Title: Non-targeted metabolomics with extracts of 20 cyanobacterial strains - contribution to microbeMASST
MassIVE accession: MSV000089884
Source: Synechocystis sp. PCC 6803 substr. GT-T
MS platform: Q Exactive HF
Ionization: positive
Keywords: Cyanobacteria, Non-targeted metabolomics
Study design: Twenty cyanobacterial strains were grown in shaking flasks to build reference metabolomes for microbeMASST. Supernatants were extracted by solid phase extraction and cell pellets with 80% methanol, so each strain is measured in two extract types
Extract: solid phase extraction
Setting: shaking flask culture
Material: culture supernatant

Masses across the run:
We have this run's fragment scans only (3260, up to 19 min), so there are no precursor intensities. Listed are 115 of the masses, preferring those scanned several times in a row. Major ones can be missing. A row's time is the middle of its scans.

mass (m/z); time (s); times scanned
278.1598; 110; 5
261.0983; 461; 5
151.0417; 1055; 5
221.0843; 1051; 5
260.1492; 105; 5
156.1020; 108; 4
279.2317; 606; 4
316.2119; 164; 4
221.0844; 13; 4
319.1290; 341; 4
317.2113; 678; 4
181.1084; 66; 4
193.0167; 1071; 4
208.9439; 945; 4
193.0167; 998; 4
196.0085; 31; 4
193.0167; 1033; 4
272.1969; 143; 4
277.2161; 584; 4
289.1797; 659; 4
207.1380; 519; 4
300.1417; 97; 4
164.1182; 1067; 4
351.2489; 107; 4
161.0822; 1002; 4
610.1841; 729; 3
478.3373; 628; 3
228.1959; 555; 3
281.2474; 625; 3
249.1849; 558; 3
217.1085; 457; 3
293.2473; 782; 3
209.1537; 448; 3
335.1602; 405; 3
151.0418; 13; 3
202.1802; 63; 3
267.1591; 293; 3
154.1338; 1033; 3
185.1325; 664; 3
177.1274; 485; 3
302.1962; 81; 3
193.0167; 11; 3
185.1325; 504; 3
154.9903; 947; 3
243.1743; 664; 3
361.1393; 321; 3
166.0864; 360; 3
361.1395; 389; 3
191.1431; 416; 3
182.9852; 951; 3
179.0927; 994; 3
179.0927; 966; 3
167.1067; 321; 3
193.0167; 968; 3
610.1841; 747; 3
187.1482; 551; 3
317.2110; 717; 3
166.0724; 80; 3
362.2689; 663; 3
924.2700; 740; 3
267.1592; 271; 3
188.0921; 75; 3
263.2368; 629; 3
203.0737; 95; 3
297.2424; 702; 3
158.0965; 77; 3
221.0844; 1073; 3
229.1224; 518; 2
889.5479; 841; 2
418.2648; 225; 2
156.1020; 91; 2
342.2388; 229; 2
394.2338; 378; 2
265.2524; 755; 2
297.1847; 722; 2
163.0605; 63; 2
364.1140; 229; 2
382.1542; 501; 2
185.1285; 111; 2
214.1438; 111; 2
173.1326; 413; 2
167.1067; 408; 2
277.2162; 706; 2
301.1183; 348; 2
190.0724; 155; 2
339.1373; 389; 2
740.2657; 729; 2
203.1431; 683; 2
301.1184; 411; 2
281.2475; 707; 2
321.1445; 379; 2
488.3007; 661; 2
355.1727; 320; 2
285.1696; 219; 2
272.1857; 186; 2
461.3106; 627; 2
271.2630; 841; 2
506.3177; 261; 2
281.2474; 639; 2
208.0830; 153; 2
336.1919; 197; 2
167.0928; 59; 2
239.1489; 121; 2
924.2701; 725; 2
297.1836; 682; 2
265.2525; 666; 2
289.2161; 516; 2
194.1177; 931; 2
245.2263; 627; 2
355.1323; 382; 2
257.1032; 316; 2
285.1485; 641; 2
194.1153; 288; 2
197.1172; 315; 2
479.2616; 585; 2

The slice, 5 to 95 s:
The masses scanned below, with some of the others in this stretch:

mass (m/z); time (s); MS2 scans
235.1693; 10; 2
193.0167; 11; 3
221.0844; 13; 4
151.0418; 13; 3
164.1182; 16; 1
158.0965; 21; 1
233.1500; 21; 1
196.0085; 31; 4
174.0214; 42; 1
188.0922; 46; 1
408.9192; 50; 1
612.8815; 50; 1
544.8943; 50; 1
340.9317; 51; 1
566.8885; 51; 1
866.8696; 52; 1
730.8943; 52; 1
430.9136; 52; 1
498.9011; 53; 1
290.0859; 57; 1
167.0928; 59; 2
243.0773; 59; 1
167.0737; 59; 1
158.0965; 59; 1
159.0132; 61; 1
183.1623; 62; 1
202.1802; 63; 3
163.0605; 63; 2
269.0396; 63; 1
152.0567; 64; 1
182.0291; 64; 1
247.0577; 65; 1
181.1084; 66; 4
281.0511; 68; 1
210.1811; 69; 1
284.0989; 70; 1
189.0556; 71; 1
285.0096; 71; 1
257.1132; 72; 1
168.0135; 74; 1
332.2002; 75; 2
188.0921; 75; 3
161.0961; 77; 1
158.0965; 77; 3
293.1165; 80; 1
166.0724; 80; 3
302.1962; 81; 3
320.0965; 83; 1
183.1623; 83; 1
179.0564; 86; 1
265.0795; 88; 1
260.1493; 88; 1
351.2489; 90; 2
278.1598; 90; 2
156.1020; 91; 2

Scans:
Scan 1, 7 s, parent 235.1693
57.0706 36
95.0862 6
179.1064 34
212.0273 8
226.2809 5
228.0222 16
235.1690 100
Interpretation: [M+H]+ of C15H22O2; a weak lead is 3,5-Ditert-butyl-4-hydroxybenzaldehyde, CC(C)(C)c1cc(C=O)cc(C(C)(C)C)c1O or something close to it.
Ranked candidates for C15H22O2 [M+H]+: 3,5-Ditert-butyl-4-hydroxybenzaldehyde, CC(C)(C)c1cc(C=O)cc(C(C)(C)C)c1O: 42%; 3,5-Di-tert-butylsalicylaldehyde, CC(C)(C)c1cc(C=O)c(O)c(C(C)(C)C)c1: 6%; none of these: 52%
Annotated peaks: 57.0706 C4H9+ (C11H14O2 lost); 95.0862 C7H11+ (C8H12O2 lost); 179.1064 C11H15O2+ (C4H8 lost); 235.1690 precursor

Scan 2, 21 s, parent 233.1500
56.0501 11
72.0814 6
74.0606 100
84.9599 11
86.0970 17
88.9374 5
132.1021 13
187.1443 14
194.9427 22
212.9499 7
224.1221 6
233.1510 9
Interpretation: Ion C10H21N2O4+, likely [M+H]+ of C10H20N2O4; structure open. Likely class: Carboxylic acids and derivatives.
Annotated peaks: 56.0501 C3H6N+ (C7H15NO4 lost); 72.0814 C4H10N+ (C6H11NO4 lost); 74.0606 C3H8NO+ (C7H13NO3 lost); 86.0970 C5H12N+ (C5H9NO4 lost); 132.1021 C6H14NO2+ (C4H7NO2 lost); 187.1443 C9H19N2O2+ (CH2O2 lost); 233.1510 precursor

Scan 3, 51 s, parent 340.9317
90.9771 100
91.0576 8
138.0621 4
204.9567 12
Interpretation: Likely inorganic or metal-containing ion.

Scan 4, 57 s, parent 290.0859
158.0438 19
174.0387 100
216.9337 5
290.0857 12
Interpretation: Ion C10H13N5NaO4+, likely [M+Na]+ of C10H13N5O4; structure open.
Ranked candidates for C10H13N5O4 [M+Na]+: 2'-Deoxyguanosine, N=c1nc(O)c2ncn(C3CC(O)C(CO)O3)c2[nH]1: 41%; Nc1nc(=O)c2ncn(C3OC(CO)CC3O)c2[nH]1: 6%; none of these: 53%
Annotated peaks: 158.0438 C5H5N5Na+ (C5H8O4 lost); 174.0387 C5H5N5NaO+ (C5H8O3 lost); 290.0857 precursor

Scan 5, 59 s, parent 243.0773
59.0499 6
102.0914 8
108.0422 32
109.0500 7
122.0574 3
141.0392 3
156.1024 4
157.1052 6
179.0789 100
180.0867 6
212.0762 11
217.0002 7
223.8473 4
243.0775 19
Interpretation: Tentative composition C8H16N2NaO3S+.
Annotated peaks: 59.0499 C3H7O+ (C5H9N2NaO2S lost); 102.0914 C5H12NO+ (C3H4NNaO2S lost); 108.0422 C4H7NNaO+ (C4H9NO2S lost); 156.1024 C8H14NO2+ (H2NNaOS lost); 179.0789 C7H12N2NaO2+ (CH4OS lost); 243.0775 precursor

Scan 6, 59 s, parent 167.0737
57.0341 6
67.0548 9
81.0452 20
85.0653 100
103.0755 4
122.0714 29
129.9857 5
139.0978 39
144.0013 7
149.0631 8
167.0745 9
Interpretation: Ion C6H15O3S+, likely [M+H]+ of C6H14O3S; structure open.
Ranked candidates for C6H14O3S [M+H]+: C[S+]([O-])CCC(O)CCO (in silico): 15%; CC(O)C(O)CC[S+](C)[O-] (in silico): 6%; none of these: 79%
Annotated peaks: 57.0341 C3H5O+; 67.0548 C5H7+; 85.0653 C5H9O+; 149.0631 C6H13O2S+ (H2O lost); 167.0745 precursor

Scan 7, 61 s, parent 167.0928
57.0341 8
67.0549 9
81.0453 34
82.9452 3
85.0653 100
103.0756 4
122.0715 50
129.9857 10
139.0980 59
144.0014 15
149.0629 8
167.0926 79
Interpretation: Ion C7H11N4O+, likely [M+H]+ of C7H10N4O; structure open.
Ranked candidates for C7H10N4O [M+H]+: 4-amino-5-formamidomethyl-2-methylpyrimidine, Cc1ncc(CNC=O)c(N)n1: 46%; none of these: 54%
Annotated peaks: 57.0341 C3H5O+ (C4H6N4 lost); 67.0549 C5H7+ (C2H4N4O lost); 81.0453 C4H5N2+ (C3H6N2O lost); 85.0653 C5H9O+ (C2H2N4 lost); 122.0715 C6H8N3+ (CH3NO lost); 139.0980 C6H11N4+ (CO lost); 167.0926 precursor

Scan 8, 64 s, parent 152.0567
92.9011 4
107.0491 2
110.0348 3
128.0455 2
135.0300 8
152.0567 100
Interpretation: The ion is C5H6N5O+.
Annotated peaks: 110.0348 C4H4N3O+ (CH2N2 lost); 135.0300 C5H3N4O+ (NH3 lost); 152.0567 precursor

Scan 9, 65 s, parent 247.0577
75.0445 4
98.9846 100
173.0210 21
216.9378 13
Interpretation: Likely glycero-3-phospho-(1'-glycerol), O=P(O)(OCC(O)CO)OCC(O)CO (C6H15O8P, [M+H]+).
Ranked candidates for C6H15O8P [M+H]+: glycero-3-phospho-(1'-glycerol), O=P(O)(OCC(O)CO)OCC(O)CO: 71%; O=P(O)(OCC(O)CO)OC(CO)CO: 4%; none of these: 25%
Annotated peaks: 75.0445 C3H7O2+ (C3H9O6P lost); 98.9846 H4O4P+ (C6H12O4 lost); 173.0210 C3H10O6P+ (C3H6O2 lost)

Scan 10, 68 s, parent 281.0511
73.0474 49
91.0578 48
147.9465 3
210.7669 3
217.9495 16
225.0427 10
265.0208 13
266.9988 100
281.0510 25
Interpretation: Likely siloxane background ion.

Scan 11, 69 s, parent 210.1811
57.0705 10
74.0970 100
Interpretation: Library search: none. Formula: undetermined. Low-mass fragments fit 74.0970 C4H12N+.

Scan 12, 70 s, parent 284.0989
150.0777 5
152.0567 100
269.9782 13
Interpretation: Ion C10H14N5O5+, likely [M+H]+ of C10H13N5O5; structure open.
Ranked candidates for C10H13N5O5 [M+H]+: Guanosine, Nc1nc2c(ncn2C2OC(CO)C(O)C2O)c(=O)[nH]1: 42%; none of these: 58%
Annotated peaks: 150.0777 C6H8N5+ (C4H6O5 lost); 152.0567 C5H6N5O+ (C5H8O4 lost)

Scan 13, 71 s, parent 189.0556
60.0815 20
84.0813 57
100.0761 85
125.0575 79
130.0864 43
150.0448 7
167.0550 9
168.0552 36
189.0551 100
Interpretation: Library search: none. Formula: undetermined. Low-mass fragments fit 100.0761 C5H10NO+, 84.0813 C5H10N+. Commonly read as 84.0813 (lysine or pipecolate immonium), though other structures fit.

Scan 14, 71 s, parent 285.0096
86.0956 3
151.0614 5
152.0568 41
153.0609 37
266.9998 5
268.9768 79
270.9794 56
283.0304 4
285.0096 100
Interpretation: Likely inorganic or metal-containing ion. This scan alone may not settle the call.

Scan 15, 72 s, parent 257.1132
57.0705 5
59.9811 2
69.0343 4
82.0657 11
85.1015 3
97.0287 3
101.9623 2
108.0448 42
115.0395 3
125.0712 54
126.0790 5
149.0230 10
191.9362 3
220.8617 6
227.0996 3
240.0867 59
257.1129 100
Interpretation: [M+H]+ of C11H16N2O5; best candidate, uncertain: 1-(beta-Ribofuranosyl)-1,4-dihydronicotinamide, NC(=O)C1=CN(C2OC(CO)C(O)C2O)C=CC1.
Ranked candidates for C11H16N2O5 [M+H]+: 1-(beta-Ribofuranosyl)-1,4-dihydronicotinamide, NC(=O)C1=CN(C2OC(CO)C(O)C2O)C=CC1: 58%; NC(=O)C1=CN(C2(O)COC(CO)C2O)C=CC1: 3%; none of these: 39%
Annotated peaks: 57.0705 C4H9+; 69.0343 C4H5O+ (C7H12N2O4 lost); 82.0657 C5H8N+ (C6H9NO5 lost); 85.1015 C6H13+ (C5H4N2O5 lost); 97.0287 C5H5O2+ (C6H12N2O3 lost); 108.0448 C6H6NO+ (C5H11NO4 lost); 115.0395 C5H7O3+ (C6H10N2O2 lost); 125.0712 C6H9N2O+ (C5H8O4 lost); 149.0230 C8H5O3+; 240.0867 C11H14NO5+ (NH3 lost); 257.1129 precursor

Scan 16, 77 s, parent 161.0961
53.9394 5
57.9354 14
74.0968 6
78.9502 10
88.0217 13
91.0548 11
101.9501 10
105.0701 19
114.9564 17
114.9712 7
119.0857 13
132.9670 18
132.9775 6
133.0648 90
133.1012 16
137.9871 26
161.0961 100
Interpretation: Tentative composition C11H13O+. The call may need more than this one scan.
Annotated peaks: 91.0548 C7H7+ (C4H6O lost); 105.0701 C8H9+ (C3H4O lost); 119.0857 C9H11+ (C2H2O lost); 133.0648 C9H9O+ (C2H4 lost); 133.1012 C10H13+ (CO lost); 161.0961 precursor

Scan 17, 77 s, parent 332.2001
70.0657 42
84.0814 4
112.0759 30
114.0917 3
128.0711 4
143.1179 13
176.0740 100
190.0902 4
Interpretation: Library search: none. Formula candidates: C15H30N3O3S+ 0.81. If right, neutral C15H29N3O3S, [M+H]+. Assuming C15H30N3O3S+: fragment formulas: 176.0740 C7H14NO2S+, 143.1179 C7H15N2O+, 112.0759 C6H10NO+, 84.0814 C5H10N+, 70.0657 C4H8N+.

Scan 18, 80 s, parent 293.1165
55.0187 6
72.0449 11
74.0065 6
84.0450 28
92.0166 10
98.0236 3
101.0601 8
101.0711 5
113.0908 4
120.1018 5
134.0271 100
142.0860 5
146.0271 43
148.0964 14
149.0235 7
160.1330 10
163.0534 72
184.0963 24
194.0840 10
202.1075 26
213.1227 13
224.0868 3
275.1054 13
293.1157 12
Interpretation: Ion C11H21N2O5S+, likely [M+H]+ of C11H20N2O5S; structure open. Likely class: Carboxylic acids and derivatives.
Annotated peaks: 55.0187 C3H3O+; 72.0449 C3H6NO+; 74.0065 C2H4NS+; 84.0450 C4H6NO+; 92.0166 C2H6NOS+; 101.0601 C5H9O2+ (C6H12N2O3S lost); 101.0711 C4H9N2O+ (C7H12O4S lost); 120.1018 C5H14NO2+ (C6H7NO3S lost); 134.0271 C4H8NO2S+ (C7H13NO3 lost); 142.0860 C7H12NO2+ (C4H9NO3S lost); 146.0271 C5H8NO2S+ (C6H13NO3 lost); 148.0964 C6H14NO3+ (C5H7NO2S lost); 149.0235 C8H5O3+; 160.1330 C8H18NO2+ (C3H3NO3S lost); 163.0534 C5H11N2O2S+ (C6H10O3 lost); 194.0840 C7H16NO3S+ (C4H5NO2 lost); 202.1075 C9H16NO4+ (C2H5NOS lost); 293.1157 precursor

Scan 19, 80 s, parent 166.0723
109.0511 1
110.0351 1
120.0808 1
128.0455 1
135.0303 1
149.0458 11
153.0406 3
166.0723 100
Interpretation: Ion C6H8N5O+, likely [M+H]+ of C6H7N5O; structure open. Likely class: Imidazopyrimidines.
Ranked candidates for C6H7N5O [M+H]+: Cn1c(=O)[nH]c2[nH]cnc2c1=N: 19%; 1-Methylguanine, Cn1c(N)nc2nc[nH]c2c1=O: 19%; 2-(methylamino)-1,7-dihydropurin-6-one, CNc1nc2nc[nH]c2c(=O)[nH]1: 9%; none of these: 53%
Annotated peaks: 109.0511 C4H5N4+ (C2H3NO lost); 110.0351 C4H4N3O+ (C2H4N2 lost); 135.0303 C5H3N4O+ (CH5N lost); 149.0458 C6H5N4O+ (NH3 lost); 166.0723 precursor

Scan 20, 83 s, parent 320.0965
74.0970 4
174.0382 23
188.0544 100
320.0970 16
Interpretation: Ion C11H15N5NaO5+, likely [M+Na]+ of C11H15N5O5; structure open. This ion alone may not settle the call.
Annotated peaks: 74.0970 C4H12N+; 188.0544 C6H7N5NaO+ (C5H8O4 lost); 320.0970 precursor

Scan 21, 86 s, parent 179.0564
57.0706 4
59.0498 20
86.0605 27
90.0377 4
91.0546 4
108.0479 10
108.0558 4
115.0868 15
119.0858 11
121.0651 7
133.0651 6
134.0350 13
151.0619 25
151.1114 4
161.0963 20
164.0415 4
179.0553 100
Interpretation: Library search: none. Formula: undetermined. Precursor loses CO to 151.0619, CH3NO to 134.0350. Low-mass fragments fit 151.0619 C6H7N4O+, 121.0651 C8H9O+, 115.0868 C5H11N2O+, 108.0558 C5H6N3+, 59.0498 C3H7O+.

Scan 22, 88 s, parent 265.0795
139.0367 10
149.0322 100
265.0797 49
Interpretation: [M+Na]+ of C10H14N2O5; best candidate, uncertain: Thymidine, Cc1cn(C2CC(O)C(CO)O2)c(=O)[nH]c1=O.
Ranked candidates for C10H14N2O5 [M+Na]+: Thymidine, Cc1cn(C2CC(O)C(CO)O2)c(=O)[nH]c1=O: 55%; 5-Methyl-3-deoxyuridine, Cc1cn(C2OC(CO)CC2O)c(=O)[nH]c1=O: 4%; none of these: 41%
Annotated peaks: 139.0367 C5H8NaO3+ (C5H6N2O2 lost); 149.0322 C5H6N2NaO2+ (C5H8O3 lost); 265.0797 precursor

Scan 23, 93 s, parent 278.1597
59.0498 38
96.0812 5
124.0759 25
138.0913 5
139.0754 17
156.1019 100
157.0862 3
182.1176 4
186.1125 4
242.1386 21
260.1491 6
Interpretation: Ion C12H24NO6+, likely [M+H]+ of C12H23NO6; structure open.
Ranked candidates for C12H23NO6 [M+H]+: COC(C)C(=O)NC(C(C)O)C(C)(O)C(C=O)OC: 13%; COC(C)C(=O)NC1C(C)OC(O)C(OC)C1(C)O (in silico): 3%; none of these: 84%
Annotated peaks: 59.0498 C3H7O+; 96.0812 C6H10N+ (C6H14O6 lost); 124.0759 C7H10NO+; 138.0913 C8H12NO+; 139.0754 C8H11O2+; 156.1019 C8H14NO2+ (C4H10O4 lost); 186.1125 C9H16NO3+ (C3H8O3 lost); 242.1386 C12H20NO4+ (2 H2O lost); 260.1491 C12H22NO5+ (H2O lost)

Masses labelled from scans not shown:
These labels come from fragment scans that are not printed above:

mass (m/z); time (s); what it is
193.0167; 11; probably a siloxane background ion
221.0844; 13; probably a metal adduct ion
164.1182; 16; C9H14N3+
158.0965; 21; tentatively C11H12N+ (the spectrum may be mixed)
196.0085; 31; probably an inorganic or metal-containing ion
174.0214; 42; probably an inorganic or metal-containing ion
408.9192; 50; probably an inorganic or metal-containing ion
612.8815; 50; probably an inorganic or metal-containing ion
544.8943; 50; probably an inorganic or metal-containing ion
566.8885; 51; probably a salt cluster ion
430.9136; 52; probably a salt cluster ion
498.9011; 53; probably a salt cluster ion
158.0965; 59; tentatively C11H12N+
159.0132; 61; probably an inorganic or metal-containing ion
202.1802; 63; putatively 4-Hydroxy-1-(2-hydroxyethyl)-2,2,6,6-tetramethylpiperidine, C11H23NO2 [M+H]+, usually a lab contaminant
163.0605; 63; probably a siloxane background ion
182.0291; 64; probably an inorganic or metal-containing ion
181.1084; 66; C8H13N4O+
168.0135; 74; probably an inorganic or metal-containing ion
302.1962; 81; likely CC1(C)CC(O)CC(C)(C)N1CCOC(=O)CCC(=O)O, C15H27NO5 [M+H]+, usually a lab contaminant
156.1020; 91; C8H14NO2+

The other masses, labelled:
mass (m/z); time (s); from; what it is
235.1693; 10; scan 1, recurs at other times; tentatively 3,5-Ditert-butyl-4-hydroxybenzaldehyde or an isomer, C15H22O2 [M+H]+, usually a lab contaminant (perhaps background, or a peak's tail)
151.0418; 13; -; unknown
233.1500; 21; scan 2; probably C10H20N2O4 [M+H]+
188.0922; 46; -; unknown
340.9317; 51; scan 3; probably an inorganic or metal-containing ion
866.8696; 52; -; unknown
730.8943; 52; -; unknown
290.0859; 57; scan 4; probably C10H13N5O4 [M+Na]+
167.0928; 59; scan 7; probably C7H10N4O [M+H]+
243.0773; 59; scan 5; tentatively C8H16N2NaO3S+
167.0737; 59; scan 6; probably C6H14O3S [M+H]+
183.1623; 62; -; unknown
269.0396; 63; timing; probably [M+Na]+ of the molecule that gives 247.0577 (likely glycero-3-phospho-(1'-glycerol))
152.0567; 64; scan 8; C5H6N5O+
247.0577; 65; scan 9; likely glycero-3-phospho-(1'-glycerol), C6H15O8P [M+H]+
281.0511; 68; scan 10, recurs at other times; probably a siloxane background ion (perhaps background, or a peak's tail)
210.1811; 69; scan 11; unknown
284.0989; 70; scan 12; probably C10H13N5O5 [M+H]+
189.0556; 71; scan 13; unknown
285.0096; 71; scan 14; probably an inorganic or metal-containing ion
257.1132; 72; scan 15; tentatively 1-(beta-Ribofuranosyl)-1,4-dihydronicotinamide, C11H16N2O5 [M+H]+
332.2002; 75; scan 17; unknown
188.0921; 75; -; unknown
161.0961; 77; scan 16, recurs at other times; tentatively C11H13O+ (perhaps background, or a peak's tail)
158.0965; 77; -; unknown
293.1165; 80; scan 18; probably C11H20N2O5S [M+H]+
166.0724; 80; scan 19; probably C6H7N5O [M+H]+
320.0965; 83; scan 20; probably C11H15N5O5 [M+Na]+
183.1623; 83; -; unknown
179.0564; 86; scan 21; unknown
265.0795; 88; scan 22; tentatively Thymidine, C10H14N2O5 [M+Na]+
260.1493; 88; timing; probably [M+H-H2O]+ of the molecule that gives 278.1598 (C12H23NO6)
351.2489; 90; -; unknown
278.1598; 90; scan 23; probably C12H23NO6 [M+H]+

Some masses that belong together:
- At 65 s, 2 masses probably come from one molecule, likely glycero-3-phospho-(1'-glycerol) (C6H15O8P): 247.0577 [M+H]+ and 269.0396 [M+Na]+.
- At 90 s, 2 masses probably come from one molecule, C12H23NO6: 278.1598 [M+H]+ and 260.1493 [M+H-H2O]+.